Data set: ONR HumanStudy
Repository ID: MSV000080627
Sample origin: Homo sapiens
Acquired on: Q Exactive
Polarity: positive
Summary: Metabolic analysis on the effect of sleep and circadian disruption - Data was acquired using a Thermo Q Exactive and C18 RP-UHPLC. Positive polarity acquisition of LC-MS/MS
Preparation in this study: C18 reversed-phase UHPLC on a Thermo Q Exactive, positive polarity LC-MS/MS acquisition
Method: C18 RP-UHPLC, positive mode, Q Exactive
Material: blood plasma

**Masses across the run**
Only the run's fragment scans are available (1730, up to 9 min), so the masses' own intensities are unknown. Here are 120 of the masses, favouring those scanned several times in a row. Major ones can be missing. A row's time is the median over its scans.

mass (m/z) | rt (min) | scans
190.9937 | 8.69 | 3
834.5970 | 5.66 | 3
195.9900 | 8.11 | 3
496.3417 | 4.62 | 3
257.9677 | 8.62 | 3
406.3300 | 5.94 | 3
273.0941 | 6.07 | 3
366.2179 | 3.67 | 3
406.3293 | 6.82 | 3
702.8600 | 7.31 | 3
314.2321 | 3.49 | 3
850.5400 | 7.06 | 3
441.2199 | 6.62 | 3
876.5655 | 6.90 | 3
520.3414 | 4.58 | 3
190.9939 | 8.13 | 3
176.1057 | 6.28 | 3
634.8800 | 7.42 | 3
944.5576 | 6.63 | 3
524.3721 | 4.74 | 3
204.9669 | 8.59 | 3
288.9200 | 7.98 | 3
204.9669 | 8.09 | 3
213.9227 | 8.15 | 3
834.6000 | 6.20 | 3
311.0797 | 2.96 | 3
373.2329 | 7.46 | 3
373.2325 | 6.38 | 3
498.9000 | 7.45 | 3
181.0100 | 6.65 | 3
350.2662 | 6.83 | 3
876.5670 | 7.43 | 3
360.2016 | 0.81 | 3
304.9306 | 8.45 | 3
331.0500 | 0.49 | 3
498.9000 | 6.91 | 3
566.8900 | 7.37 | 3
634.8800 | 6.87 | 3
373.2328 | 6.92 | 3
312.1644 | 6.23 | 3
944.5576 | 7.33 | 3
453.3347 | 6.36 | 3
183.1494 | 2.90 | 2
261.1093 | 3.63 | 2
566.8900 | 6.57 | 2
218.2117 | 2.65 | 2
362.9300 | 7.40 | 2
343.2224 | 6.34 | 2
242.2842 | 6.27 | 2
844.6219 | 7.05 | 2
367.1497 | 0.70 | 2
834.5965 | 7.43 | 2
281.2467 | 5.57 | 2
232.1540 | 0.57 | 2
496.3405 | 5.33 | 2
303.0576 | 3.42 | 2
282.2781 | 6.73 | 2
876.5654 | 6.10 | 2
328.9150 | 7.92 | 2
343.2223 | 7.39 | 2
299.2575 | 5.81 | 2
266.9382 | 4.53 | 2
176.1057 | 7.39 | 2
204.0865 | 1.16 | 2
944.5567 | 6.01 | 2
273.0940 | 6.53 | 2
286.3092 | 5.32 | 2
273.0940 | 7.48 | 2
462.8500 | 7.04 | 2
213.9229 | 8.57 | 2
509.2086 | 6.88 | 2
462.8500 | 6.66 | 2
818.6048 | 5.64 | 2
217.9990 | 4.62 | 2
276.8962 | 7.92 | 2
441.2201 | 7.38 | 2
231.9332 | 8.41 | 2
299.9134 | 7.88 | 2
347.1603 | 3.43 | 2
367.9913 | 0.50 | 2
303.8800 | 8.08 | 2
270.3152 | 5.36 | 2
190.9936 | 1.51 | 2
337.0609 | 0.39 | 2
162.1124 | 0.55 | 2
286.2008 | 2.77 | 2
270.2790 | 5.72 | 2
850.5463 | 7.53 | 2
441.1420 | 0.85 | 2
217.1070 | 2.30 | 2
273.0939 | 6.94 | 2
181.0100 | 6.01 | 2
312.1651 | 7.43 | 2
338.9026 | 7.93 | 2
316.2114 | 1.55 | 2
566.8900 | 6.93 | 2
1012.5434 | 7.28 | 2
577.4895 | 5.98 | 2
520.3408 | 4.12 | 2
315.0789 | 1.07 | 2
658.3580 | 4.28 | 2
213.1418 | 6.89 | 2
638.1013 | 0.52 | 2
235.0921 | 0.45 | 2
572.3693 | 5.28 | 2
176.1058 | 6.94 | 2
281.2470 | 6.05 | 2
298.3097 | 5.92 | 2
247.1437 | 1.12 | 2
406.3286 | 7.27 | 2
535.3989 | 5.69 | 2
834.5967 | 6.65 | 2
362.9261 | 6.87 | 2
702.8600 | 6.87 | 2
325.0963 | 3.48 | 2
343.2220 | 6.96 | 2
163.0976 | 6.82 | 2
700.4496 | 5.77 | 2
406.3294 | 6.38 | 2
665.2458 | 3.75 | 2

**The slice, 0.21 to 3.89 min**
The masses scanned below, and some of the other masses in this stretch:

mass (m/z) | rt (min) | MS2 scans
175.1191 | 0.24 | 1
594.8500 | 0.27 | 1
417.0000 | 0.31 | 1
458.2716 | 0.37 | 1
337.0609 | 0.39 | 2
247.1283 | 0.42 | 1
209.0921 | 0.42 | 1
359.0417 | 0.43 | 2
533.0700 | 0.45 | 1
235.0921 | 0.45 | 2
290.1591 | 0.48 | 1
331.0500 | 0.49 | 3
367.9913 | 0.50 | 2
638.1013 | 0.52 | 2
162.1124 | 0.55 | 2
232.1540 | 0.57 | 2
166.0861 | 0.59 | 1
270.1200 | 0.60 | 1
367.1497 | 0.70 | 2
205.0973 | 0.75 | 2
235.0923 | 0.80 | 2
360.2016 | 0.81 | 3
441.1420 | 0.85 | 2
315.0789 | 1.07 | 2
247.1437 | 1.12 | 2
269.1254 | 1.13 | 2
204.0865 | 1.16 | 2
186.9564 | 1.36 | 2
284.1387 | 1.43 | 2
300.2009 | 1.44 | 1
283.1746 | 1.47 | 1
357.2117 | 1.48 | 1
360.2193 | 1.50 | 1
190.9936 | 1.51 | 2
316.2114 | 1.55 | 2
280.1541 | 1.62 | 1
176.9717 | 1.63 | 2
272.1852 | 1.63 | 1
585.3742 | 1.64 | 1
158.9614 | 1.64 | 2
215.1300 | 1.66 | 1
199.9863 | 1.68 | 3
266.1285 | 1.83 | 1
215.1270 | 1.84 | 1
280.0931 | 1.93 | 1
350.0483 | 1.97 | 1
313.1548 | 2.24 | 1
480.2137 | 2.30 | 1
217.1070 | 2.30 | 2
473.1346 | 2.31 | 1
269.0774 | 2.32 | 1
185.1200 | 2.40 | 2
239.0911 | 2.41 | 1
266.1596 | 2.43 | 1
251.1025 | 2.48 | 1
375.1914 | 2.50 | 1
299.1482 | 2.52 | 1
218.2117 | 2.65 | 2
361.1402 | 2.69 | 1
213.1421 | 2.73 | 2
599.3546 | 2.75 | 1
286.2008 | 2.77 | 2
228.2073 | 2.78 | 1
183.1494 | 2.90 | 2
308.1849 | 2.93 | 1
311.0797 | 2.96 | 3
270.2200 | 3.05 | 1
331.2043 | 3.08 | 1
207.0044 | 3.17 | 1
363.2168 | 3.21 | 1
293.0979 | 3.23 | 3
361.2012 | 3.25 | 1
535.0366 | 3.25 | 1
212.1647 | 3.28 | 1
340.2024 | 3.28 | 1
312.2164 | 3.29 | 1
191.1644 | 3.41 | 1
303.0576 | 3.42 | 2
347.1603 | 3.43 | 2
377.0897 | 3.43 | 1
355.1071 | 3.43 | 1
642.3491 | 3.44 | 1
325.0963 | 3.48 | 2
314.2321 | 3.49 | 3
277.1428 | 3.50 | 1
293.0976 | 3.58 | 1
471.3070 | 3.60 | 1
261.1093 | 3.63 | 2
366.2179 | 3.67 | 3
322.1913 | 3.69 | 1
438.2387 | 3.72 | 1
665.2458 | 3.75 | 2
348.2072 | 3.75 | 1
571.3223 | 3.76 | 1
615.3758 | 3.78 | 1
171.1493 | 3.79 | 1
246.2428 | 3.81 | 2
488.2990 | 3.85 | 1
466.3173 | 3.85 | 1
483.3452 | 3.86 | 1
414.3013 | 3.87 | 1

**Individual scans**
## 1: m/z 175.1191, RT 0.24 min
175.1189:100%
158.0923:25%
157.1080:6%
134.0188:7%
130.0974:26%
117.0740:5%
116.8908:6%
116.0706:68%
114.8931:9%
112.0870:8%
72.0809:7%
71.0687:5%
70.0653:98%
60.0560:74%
Neutral formula C6H14N4O2 ([M+H]+); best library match Arginine, SMILES N=C(N)NCCCC(N)C(=O)O. Regioisomers cannot be ruled out by MS2. (Carboxylic acids and derivatives).
Peak assignments: 70.0653 C4H8N+ | 72.0809 C4H10N+ | 112.0870 C5H10N3+ | 116.0706 C5H10NO2+ (piece *CCCC(N)C(=O)O) | 130.0974 C5H12N3O+ | 157.1080 C6H13N4O+ | 158.0923 C6H12N3O2+ | 175.1189 C6H15N4O2+ precursor

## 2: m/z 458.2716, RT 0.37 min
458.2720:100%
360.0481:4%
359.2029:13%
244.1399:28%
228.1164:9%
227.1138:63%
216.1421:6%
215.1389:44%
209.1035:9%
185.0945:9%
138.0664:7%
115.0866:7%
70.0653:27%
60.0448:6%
Likely formula C19H35N7O6 ([M+H]+, ion C19H36N7O6+). Likely class: Polypeptides.
Peak assignments: 60.0448 C2H6NO+ | 70.0653 C4H8N+ | 115.0866 C5H11N2O+ | 138.0664 C6H8N3O+ | 185.0945 C11H11N3+• | 209.1035 C9H13N4O2+ | 215.1389 C10H19N2O3+ | 227.1138 C9H15N4O3+ | 244.1399 C9H18N5O3+ | 359.2029 C14H27N6O5+ | 458.2720 C19H36N7O6+ precursor
Possible structures for C19H35N7O6 [M+H]+ (probability): 0.20 CC(C)C(NC(=O)C1CCCN1C(=O)C(CCCNC(=N)N)NC(=O)C(N)CO)C(=O)O (in silico) | 0.80 other

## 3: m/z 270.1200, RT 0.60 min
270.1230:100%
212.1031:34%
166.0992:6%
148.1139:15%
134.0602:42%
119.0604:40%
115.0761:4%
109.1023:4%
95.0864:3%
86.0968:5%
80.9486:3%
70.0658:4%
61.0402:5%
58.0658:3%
Small ions: 119.0604 C7H7N2+, 86.0968 C5H12N+, 70.0658 C4H8N+, 58.0658 C3H8N+. Ranked ion formulas (unconfirmed): C10H16N5O4+, score 0.32.

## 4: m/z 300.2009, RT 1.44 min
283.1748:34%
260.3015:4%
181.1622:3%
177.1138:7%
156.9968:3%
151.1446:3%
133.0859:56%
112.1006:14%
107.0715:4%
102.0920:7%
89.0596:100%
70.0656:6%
C12H26O7, seen as [M+NH4]+; assigned to Hexaethylene glycol, OCCOCCOCCOCCOCCOCCO. Likely class: Organooxygen compounds.
Peak assignments: 89.0596 C4H9O2+ (piece *CCOCCO) | 133.0859 C6H13O3+ (piece *CCOCCOCCO) | 283.1748 C12H27O7+
Possible structures for C12H26O7 [M+NH4]+ (probability): 0.94 Hexaethylene glycol, OCCOCCOCCOCCOCCOCCO | 0.06 other

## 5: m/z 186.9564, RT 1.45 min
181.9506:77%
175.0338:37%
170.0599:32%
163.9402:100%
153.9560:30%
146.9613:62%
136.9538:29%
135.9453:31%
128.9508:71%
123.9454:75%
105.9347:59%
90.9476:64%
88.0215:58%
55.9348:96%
Likely inorganic or metal-containing ion.

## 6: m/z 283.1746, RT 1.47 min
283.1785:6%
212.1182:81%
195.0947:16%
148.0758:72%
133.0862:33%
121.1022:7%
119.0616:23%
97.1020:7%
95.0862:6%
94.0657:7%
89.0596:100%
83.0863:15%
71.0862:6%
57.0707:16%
Elutes with scan 4, and the two masses fit one molecule, C12H26O7, as [M+NH4]+ there and [M+H]+ here. So this ion is probably C12H27O7+.

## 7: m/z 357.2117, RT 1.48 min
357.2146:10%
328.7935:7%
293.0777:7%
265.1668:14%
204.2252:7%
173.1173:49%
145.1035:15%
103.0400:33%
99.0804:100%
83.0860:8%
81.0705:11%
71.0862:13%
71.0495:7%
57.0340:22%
Tentatively CCC(COCC(O)CO)(COCC(O)CO)COCC(O)CO (C15H32O9, [M+H]+). Likely class: Glycerolipids.
Peak assignments: 57.0340 C3H5O+ | 71.0495 C4H7O+ | 71.0862 C5H11+ | 81.0705 C6H9+ | 83.0860 C6H11+ | 99.0804 C6H11O+ | 103.0400 C4H7O3+ | 173.1173 C9H17O3+ | 357.2146 C15H33O9+ precursor
Possible structures for C15H32O9 [M+H]+ (probability): 0.52 CCC(COCC(O)CO)(COCC(O)CO)COCC(O)CO | 0.04 3-[5,6-bis(2,3-dihydroxypropoxy)hexoxy]propane-1,2-diol, OCC(O)COCCCCC(COCC(O)CO)OCC(O)CO | 0.04 CCC(COC(CO)CO)(COC(CO)CO)COC(CO)CO (in silico) | 0.40 other

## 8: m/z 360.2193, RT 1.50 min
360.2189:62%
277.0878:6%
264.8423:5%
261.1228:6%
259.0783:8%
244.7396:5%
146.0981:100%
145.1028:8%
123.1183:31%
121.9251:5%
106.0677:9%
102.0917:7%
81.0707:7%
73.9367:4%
Small ions: 102.0917 C5H12NO+, 81.0707 C6H9+.

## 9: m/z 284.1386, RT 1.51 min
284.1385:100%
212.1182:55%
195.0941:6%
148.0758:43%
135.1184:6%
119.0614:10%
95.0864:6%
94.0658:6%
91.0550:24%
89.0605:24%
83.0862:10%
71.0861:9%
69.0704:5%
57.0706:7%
Ion formula probably C16H18N3O2+. A better scan would help confirm this.
Peak assignments: 57.0706 C4H9+ | 69.0704 C5H9+ | 71.0861 C5H11+ | 83.0862 C6H11+ | 91.0550 C7H7+ | 94.0658 C6H8N+ | 95.0864 C7H11+ | 119.0614 C7H7N2+ | 148.0758 C9H10NO+ | 212.1182 C13H14N3+ | 284.1385 C16H18N3O2+ precursor

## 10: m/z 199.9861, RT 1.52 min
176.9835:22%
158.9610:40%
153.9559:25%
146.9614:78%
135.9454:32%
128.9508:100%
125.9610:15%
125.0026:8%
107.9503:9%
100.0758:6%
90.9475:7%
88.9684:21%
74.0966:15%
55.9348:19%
Likely inorganic or metal-containing ion.

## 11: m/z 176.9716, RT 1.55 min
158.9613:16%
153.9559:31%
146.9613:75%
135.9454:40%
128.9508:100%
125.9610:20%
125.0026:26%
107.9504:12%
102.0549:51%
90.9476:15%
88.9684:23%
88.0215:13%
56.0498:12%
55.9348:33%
Likely inorganic or metal-containing ion.

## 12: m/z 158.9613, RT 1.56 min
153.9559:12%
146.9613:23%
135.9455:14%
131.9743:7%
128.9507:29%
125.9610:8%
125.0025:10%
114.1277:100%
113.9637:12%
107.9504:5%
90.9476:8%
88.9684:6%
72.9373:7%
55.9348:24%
Likely salt cluster ion.

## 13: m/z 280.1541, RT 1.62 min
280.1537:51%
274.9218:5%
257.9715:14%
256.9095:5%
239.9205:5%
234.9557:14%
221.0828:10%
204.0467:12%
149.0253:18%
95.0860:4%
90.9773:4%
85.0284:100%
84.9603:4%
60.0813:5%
Ion formula C15H22NO4+; adduct and structure open.
Peak assignments: 60.0813 C3H10N+ | 85.0284 C4H5O2+ | 95.0860 C7H11+ | 280.1537 C15H22NO4+ precursor

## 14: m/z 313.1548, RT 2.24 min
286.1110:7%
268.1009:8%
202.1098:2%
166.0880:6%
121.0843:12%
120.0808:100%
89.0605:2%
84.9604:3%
[M+H]+ of C18H20N2O3; probably Phe-Phe, NC(Cc1ccccc1)C(=O)NC(Cc1ccccc1)C(=O)O or a near isomer. Likely class: Carboxylic acids and derivatives. A better scan would help confirm this.
Peak assignments: 120.0808 C8H10N+

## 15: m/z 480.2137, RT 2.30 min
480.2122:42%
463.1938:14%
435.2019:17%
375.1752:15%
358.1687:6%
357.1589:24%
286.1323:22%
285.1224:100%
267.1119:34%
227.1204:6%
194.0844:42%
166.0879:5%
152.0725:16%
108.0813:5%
Likely formula C26H29N3O6 ([M+H]+, ion C26H30N3O6+). Likely class: Tetrapyrroles and derivatives.
Peak assignments: 108.0813 C7H10N+ | 194.0844 C13H10N2+• | 267.1119 C16H15N2O2+ | 285.1224 C16H17N2O3+ | 286.1323 C19H16N3+ | 357.1589 C23H21N2O2+ | 480.2122 C26H30N3O6+ precursor
Possible structures for C26H29N3O6 [M+H]+ (probability): 0.11 C=CC1=C(C)C(=Cc2[nH]c(Cc3[nH]c(C=O)c(C)c3CCC(=O)O)c(CCC(=O)O)c2C)NC1=O | 0.09 C=CC1=C(C)C(=O)NC1=Cc1[nH]c(Cc2[nH]c(C=O)c(C)c2CCC(=O)O)c(CCC(=O)O)c1C | 0.80 other

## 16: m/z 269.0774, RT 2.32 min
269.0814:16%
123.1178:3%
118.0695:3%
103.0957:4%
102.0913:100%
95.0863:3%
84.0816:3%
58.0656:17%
Small ions: 58.0656 C3H8N+. Ranked ion formulas (unconfirmed): C11H13N2O6+, score 0.63; C12H17N2OS2+, score 0.37. If right, neutral C11H12N2O6, [M+H]+.

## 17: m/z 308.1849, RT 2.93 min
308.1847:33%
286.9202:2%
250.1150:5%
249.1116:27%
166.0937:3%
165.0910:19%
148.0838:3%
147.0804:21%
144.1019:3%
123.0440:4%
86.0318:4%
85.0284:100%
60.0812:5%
Ion formula C17H26NO4+; adduct and structure open.
Peak assignments: 60.0812 C3H10N+ | 85.0284 C4H5O2+ | 147.0804 C10H11O+ | 165.0910 C10H13O2+ | 249.1116 C14H17O4+ | 308.1847 C17H26NO4+ precursor

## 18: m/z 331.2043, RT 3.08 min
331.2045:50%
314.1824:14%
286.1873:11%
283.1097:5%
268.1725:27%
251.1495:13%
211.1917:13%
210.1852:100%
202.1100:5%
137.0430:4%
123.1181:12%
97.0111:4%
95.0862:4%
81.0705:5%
Ion formula C16H31N2O3S+; adduct and structure open. Likely class: Carboxylic acids and derivatives.
Peak assignments: 81.0705 C6H9+ | 95.0862 C7H11+ | 210.1852 C13H24NO+ | 268.1725 C15H26NOS+ | 331.2045 C16H31N2O3S+ precursor

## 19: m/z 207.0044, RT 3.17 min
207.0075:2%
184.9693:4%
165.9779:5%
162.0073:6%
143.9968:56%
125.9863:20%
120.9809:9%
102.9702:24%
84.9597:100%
Likely inorganic or metal-containing ion.

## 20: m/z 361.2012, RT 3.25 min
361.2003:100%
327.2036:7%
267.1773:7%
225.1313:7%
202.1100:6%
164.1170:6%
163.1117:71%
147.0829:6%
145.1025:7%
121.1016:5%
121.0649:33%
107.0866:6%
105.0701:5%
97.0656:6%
[M+H]+ of C21H28O5. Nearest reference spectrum Cortisone, CC12CCC(=O)C=C1CCC1C2C(=O)CC2(C)C1CCC2(O)C(=O)CO; the fit is partial, so an isomer is as likely. Class: Steroids and steroid derivatives.
Peak assignments: 97.0656 C6H9O+ | 105.0701 C8H9+ | 107.0866 C8H11+ | 121.0649 C8H9O+ | 121.1016 C9H13+ | 163.1117 C11H15O+ | 361.2003 C21H29O5+ precursor

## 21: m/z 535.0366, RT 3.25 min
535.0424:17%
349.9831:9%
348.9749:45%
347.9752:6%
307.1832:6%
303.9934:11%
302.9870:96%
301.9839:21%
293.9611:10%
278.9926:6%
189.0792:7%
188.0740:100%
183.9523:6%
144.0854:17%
Ranked ion formulas (unconfirmed): C14H21N2O16P2+, score 0.13.

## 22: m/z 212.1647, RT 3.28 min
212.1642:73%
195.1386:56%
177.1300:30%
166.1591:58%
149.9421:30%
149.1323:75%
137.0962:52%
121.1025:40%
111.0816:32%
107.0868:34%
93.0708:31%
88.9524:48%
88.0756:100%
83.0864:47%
Ion formula C12H22NO2+; adduct and structure open.
Peak assignments: 83.0864 C6H11+ | 88.0756 C4H10NO+ | 93.0708 C7H9+ | 137.0962 C9H13O+ | 149.1323 C11H17+ | 166.1591 C11H20N+ | 195.1386 C12H19O2+ | 212.1642 C12H22NO2+ precursor

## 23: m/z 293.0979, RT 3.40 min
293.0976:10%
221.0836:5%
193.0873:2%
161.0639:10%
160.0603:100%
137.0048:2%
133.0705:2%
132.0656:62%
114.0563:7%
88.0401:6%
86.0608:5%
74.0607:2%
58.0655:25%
C10H16N2O8, seen as [M+H]+. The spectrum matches EDTA, O=C(O)CN(CCN(CC(=O)O)CC(=O)O)CC(=O)O (MSI level 2). Compound class: Organic acids and derivatives > Carboxylic acids and derivatives.
Peak assignments: 86.0608 C4H8NO+ | 88.0401 C3H6NO2+ | 132.0656 C5H10NO3+ | 160.0603 C6H10NO4+ (piece *CCN(CC(=O)O)CC(=O)O) | 293.0976 C10H17N2O8+ precursor

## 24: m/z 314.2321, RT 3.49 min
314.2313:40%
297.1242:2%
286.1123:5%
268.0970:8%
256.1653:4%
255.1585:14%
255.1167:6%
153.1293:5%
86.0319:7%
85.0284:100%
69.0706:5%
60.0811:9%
CAR 10:1, C17H31NO4, [M+H]+; acylcarnitine by its class-specific fragments.
Peak assignments: 60.0811 C3H10N+ | 69.0706 C5H9+ | 85.0284 C4H5O2+ | 255.1585 C14H23O4+ | 314.2313 C17H32NO4+ precursor

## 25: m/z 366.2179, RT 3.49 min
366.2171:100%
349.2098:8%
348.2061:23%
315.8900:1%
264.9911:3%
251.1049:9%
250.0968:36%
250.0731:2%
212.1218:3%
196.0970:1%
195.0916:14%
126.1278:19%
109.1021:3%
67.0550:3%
Ion formula probably C22H28N3O2+.
Peak assignments: 67.0550 C5H7+ | 109.1021 C8H13+ | 126.1278 C8H16N+ | 195.0916 C13H11N2+ | 250.0968 C15H12N3O+ | 251.1049 C15H13N3O+• | 348.2061 C22H26N3O+ | 366.2171 C22H28N3O2+ precursor

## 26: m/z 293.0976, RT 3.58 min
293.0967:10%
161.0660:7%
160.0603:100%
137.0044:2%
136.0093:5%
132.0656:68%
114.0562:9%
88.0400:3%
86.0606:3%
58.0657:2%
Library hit: EDTA; C10H16N2O8; [M+H]+; OC(=O)CN(CCN(CC(=O)O)CC(=O)O)CC(=O)O. Class: Carboxylic acids and derivatives.
Peak assignments: 86.0606 C4H8NO+ | 88.0400 C3H6NO2+ | 132.0656 C5H10NO3+ | 160.0603 C6H10NO4+ (piece *CCN(CC(=O)O)CC(=O)O) | 293.0967 C10H17N2O8+ precursor

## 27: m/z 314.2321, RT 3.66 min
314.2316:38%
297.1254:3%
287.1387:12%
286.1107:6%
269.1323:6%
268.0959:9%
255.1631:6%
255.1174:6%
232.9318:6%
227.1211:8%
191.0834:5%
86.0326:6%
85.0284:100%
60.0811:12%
Ion formula C17H32NO4+; adduct and structure open. Likely class: Fatty Acyls.
Peak assignments: 60.0811 C3H10N+ | 85.0284 C4H5O2+ | 314.2316 C17H32NO4+ precursor

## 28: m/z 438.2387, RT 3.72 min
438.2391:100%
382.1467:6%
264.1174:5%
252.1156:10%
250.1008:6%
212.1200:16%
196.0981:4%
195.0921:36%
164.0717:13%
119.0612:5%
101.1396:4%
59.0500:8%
Ion formula probably C25H32N3O4+.
Peak assignments: 59.0500 C3H7O+ | 119.0612 C7H7N2+ | 164.0717 C9H10NO2+ | 195.0921 C13H11N2+ | 212.1200 C15H16O+• | 252.1156 C17H16O2+• | 438.2391 C25H32N3O4+ precursor
Possible structures for C25H31N3O4 [M+H]+ (probability): 0.16 CC(C)(C)OC(=O)NC(Cc1ccccc1)C(O)c1ncc(COCc2ccccc2)[nH]1 | 0.84 other

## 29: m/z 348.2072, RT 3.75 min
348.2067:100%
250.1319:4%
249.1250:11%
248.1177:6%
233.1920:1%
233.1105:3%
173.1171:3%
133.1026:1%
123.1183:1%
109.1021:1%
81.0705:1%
Ion formula probably C22H26N3O+. This ion alone may not settle the call.
Peak assignments: 81.0705 C6H9+ | 109.1021 C8H13+ | 248.1177 C16H14N3+ | 249.1250 C16H15N3+• | 348.2067 C22H26N3O+ precursor

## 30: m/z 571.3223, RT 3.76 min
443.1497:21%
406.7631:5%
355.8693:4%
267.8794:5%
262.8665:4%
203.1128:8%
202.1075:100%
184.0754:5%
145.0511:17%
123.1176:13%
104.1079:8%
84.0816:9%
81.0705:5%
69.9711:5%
Small ions: 123.1176 C9H15+, 104.1079 C5H14NO+, 84.0816 C5H10N+.

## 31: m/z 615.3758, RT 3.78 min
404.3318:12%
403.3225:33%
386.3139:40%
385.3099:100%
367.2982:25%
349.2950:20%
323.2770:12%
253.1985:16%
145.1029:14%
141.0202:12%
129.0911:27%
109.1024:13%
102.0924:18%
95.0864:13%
Likely formula C32H54O11 ([M+H]+, ion C32H55O11+). Likely class: Steroids and steroid derivatives. A better scan would help confirm this.
Peak assignments: 95.0864 C7H11+ | 129.0911 C7H13O2+ | 349.2950 C19H41O5+ | 385.3099 C26H41O2+ | 403.3225 C26H43O3+

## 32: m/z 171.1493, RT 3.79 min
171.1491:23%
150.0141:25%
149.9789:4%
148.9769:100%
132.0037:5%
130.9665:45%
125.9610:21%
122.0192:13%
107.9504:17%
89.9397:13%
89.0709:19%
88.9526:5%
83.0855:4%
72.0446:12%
Ion formula probably C9H19N2O+. Much of the strong signal is not assigned to this ion.

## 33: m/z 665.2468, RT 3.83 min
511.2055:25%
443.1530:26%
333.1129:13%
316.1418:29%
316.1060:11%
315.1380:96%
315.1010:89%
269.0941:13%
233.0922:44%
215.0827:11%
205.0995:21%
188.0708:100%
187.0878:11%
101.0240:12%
Small ions: 101.0240 C4H5O3+.

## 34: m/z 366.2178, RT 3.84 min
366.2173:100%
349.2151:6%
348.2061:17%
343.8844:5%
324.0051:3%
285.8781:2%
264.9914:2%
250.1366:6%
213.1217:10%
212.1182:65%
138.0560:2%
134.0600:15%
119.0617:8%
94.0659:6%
Likely formula C22H27N3O2 ([M+H]+, ion C22H28N3O2+). Likely class: Benzene and substituted derivatives.
Peak assignments: 94.0659 C6H8N+ | 134.0600 C8H8NO+ | 212.1182 C13H14N3+ | 348.2061 C22H26N3O+ | 366.2173 C22H28N3O2+ precursor

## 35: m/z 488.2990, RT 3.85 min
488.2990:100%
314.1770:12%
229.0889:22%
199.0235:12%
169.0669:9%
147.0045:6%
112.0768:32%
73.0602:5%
Ion formula probably C26H43NNaO6+. Likely class: Steroids and steroid derivatives. A better scan would help confirm this.
Peak assignments: 112.0768 C6H10NO+ | 147.0045 C6H4NaO3+ | 199.0235 C8H7O6+ | 488.2990 C26H43NNaO6+ precursor
Possible structures for C26H43NO6 [M+Na]+ (probability): 0.09 CC(CCC(=O)NCC(=O)O)C1CCC2C3(O)CCC4CC(O)CCC4(C)C3CC(O)C12C | 0.06 CC(CCC(=O)NCC(=O)O)C1CCC2C3CC(O)C4CC(O)CCC4(C)C3CC(O)C12C | 0.85 other

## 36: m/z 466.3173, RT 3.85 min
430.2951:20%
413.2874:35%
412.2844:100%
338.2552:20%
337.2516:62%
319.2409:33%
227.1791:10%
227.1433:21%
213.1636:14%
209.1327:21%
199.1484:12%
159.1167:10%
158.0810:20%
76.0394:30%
C26H43NO6, seen as [M+H]+. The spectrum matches glycocholic acid, CC(CCC(=O)NCC(=O)O)C1CCC2C3C(O)CC4CC(O)CCC4(C)C3CC(O)C12C (MSI level 2). Stereochemistry is not determined. Compound class: Lipids and lipid-like molecules / Steroids and steroid derivatives.
Peak assignments: 76.0394 C2H6NO2+ | 158.0810 C7H12NO3+ (piece *C(C)CCC(=O)NCC(=O)O) | 159.1167 C12H15+ | 199.1484 C15H19+ | 209.1327 C16H17+ | 213.1636 C16H21+ | 227.1433 C16H19O+ | 227.1791 C17H23+ | 319.2409 C24H31+ | 337.2516 C24H33O+ | 412.2844 C26H38NO3+ | 430.2951 C26H40NO4+

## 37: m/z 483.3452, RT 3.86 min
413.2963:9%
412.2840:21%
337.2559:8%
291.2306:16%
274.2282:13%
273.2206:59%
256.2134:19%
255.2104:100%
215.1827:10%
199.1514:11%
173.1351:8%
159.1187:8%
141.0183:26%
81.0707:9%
Comes out with scan 36, and the two masses fit one molecule, C26H43NO6, as [M+H]+ there and [M+NH4]+ here. So this ion is probably C26H47N2O6+.
Peak assignments: 81.0707 C6H9+ | 141.0183 C6H5O4+ | 255.2104 C19H27+ | 273.2206 C19H29O+ | 274.2282 C19H30O+• | 291.2306 C19H31O2+ | 412.2840 C26H38NO3+

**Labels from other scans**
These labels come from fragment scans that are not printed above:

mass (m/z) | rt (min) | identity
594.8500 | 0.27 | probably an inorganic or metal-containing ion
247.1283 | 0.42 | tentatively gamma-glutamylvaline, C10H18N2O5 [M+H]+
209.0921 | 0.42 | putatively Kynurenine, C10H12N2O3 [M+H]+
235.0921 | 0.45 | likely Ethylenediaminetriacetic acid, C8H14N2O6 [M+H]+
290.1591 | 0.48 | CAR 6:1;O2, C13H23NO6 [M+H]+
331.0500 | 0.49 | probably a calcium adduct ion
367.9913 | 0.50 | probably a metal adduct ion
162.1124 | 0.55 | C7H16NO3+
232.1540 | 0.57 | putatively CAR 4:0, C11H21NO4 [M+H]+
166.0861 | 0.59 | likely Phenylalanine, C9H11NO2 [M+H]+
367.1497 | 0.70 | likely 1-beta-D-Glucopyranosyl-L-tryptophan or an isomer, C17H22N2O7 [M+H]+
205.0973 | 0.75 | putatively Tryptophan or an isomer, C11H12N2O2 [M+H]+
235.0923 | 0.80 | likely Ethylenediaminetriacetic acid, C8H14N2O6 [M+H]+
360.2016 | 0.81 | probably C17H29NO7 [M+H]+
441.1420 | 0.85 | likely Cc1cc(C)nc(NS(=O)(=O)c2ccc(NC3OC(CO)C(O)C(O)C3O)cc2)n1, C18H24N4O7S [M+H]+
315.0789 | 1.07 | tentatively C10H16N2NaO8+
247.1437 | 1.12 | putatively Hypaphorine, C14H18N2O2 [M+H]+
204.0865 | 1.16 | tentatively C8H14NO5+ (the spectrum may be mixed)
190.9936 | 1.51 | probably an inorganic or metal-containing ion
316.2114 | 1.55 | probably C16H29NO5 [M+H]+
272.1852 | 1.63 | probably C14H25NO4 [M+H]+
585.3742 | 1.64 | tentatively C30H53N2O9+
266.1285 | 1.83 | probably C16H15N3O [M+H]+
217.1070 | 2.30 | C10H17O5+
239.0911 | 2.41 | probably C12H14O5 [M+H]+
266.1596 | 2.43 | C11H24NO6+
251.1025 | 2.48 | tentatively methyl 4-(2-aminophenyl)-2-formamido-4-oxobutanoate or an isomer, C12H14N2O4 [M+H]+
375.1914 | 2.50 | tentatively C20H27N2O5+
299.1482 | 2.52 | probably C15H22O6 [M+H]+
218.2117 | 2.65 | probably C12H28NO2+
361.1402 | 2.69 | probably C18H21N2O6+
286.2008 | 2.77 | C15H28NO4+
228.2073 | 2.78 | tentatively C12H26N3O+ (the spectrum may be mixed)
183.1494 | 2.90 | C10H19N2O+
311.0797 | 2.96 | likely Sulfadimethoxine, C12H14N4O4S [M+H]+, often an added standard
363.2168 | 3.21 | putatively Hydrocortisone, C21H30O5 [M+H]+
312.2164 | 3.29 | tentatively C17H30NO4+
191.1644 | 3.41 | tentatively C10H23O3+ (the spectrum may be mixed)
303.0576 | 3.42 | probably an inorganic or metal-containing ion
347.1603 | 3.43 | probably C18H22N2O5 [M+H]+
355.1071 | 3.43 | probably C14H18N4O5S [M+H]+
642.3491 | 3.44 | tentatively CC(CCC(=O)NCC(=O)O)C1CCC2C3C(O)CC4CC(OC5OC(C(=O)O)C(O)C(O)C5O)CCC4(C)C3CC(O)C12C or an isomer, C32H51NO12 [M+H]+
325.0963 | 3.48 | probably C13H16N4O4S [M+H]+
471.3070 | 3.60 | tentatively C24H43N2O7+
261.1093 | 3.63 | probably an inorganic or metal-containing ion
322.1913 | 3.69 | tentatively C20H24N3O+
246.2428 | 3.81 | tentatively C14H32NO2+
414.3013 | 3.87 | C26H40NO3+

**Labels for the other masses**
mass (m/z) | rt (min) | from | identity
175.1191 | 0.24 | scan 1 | putatively Arginine, C6H14N4O2 [M+H]+
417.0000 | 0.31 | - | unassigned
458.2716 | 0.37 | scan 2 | probably C19H35N7O6 [M+H]+
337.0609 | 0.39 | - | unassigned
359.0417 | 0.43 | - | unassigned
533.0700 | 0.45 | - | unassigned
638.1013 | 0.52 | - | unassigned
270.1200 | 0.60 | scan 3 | unassigned
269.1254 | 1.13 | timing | probably [M+Na]+ of the molecule that gives 247.1437 (putatively Hypaphorine)
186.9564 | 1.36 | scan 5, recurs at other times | probably an inorganic or metal-containing ion (perhaps background, or a peak's tail)
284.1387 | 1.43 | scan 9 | tentatively C16H18N3O2+
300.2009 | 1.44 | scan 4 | Hexaethylene glycol, C12H26O7 [M+NH4]+, usually a lab contaminant
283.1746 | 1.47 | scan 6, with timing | probably [M+H]+ of the molecule that gives 300.2009 (Hexaethylene glycol), usually a lab contaminant
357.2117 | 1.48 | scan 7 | tentatively CCC(COCC(O)CO)(COCC(O)CO)COCC(O)CO, C15H32O9 [M+H]+, usually a lab contaminant
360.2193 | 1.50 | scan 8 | unassigned
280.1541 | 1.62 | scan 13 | C15H22NO4+
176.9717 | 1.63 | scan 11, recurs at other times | probably an inorganic or metal-containing ion (perhaps background, or a peak's tail)
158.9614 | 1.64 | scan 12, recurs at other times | probably a salt cluster ion (perhaps background, or a peak's tail)
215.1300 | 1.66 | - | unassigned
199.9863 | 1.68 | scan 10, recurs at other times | probably an inorganic or metal-containing ion (perhaps background, or a peak's tail)
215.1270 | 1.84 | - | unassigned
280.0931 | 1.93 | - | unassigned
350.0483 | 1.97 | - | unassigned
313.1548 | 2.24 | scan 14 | likely Phe-Phe or an isomer, C18H20N2O3 [M+H]+
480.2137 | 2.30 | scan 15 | probably C26H29N3O6 [M+H]+
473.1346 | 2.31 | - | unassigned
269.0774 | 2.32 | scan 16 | unassigned
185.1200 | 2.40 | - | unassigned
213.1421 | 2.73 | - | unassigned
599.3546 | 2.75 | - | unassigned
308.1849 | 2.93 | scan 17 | C17H26NO4+
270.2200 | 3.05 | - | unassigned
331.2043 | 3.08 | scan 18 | C16H31N2O3S+
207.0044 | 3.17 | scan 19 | probably an inorganic or metal-containing ion
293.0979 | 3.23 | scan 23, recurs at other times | putatively EDTA, C10H16N2O8 [M+H]+, usually a lab contaminant (perhaps background, or a peak's tail)
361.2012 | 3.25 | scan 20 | tentatively Cortisone or an isomer, C21H28O5 [M+H]+
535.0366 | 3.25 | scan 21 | unassigned
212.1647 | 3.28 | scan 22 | C12H22NO2+
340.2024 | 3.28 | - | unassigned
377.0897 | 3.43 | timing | probably [M+Na]+ of the molecule that gives 355.1071 (C14H18N4O5S)
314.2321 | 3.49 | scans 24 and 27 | CAR 10:1, C17H31NO4 [M+H]+
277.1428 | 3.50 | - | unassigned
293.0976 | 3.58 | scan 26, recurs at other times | putatively EDTA, C10H16N2O8 [M+H]+, usually a lab contaminant (perhaps background, or a peak's tail)
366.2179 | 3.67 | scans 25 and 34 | probably C22H27N3O2 [M+H]+
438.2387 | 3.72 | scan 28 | tentatively C25H32N3O4+
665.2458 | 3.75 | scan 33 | unassigned
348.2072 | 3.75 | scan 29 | tentatively C22H26N3O+
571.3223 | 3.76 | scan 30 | unassigned
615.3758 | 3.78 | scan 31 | probably C32H54O11 [M+H]+
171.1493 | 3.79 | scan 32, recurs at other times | tentatively C9H19N2O+ (the spectrum may be mixed) (perhaps background, or a peak's tail)
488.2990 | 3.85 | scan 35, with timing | probably [M+Na]+ of the molecule that gives 466.3173 (putatively glycocholic acid)
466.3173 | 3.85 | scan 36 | putatively glycocholic acid, C26H43NO6 [M+H]+
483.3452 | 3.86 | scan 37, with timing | probably [M+NH4]+ of the molecule that gives 466.3173 (putatively glycocholic acid)

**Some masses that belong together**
- At 1.12 min, 2 masses probably come from one molecule, putatively Hypaphorine (C14H18N2O2): 247.1437 [M+H]+ and 269.1254 [M+Na]+.
- At 1.44 min, 2 masses probably come from one molecule, Hexaethylene glycol (C12H26O7), usually a lab contaminant: 300.2009 [M+NH4]+ and 283.1746 [M+H]+.
- At 3.43 min, 2 masses probably come from one molecule, C14H18N4O5S: 355.1071 [M+H]+ and 377.0897 [M+Na]+.
- At 3.85 min, 3 masses probably come from one molecule, putatively glycocholic acid (C26H43NO6): 466.3173 [M+H]+, 488.2990 [M+Na]+ and 483.3452 [M+NH4]+.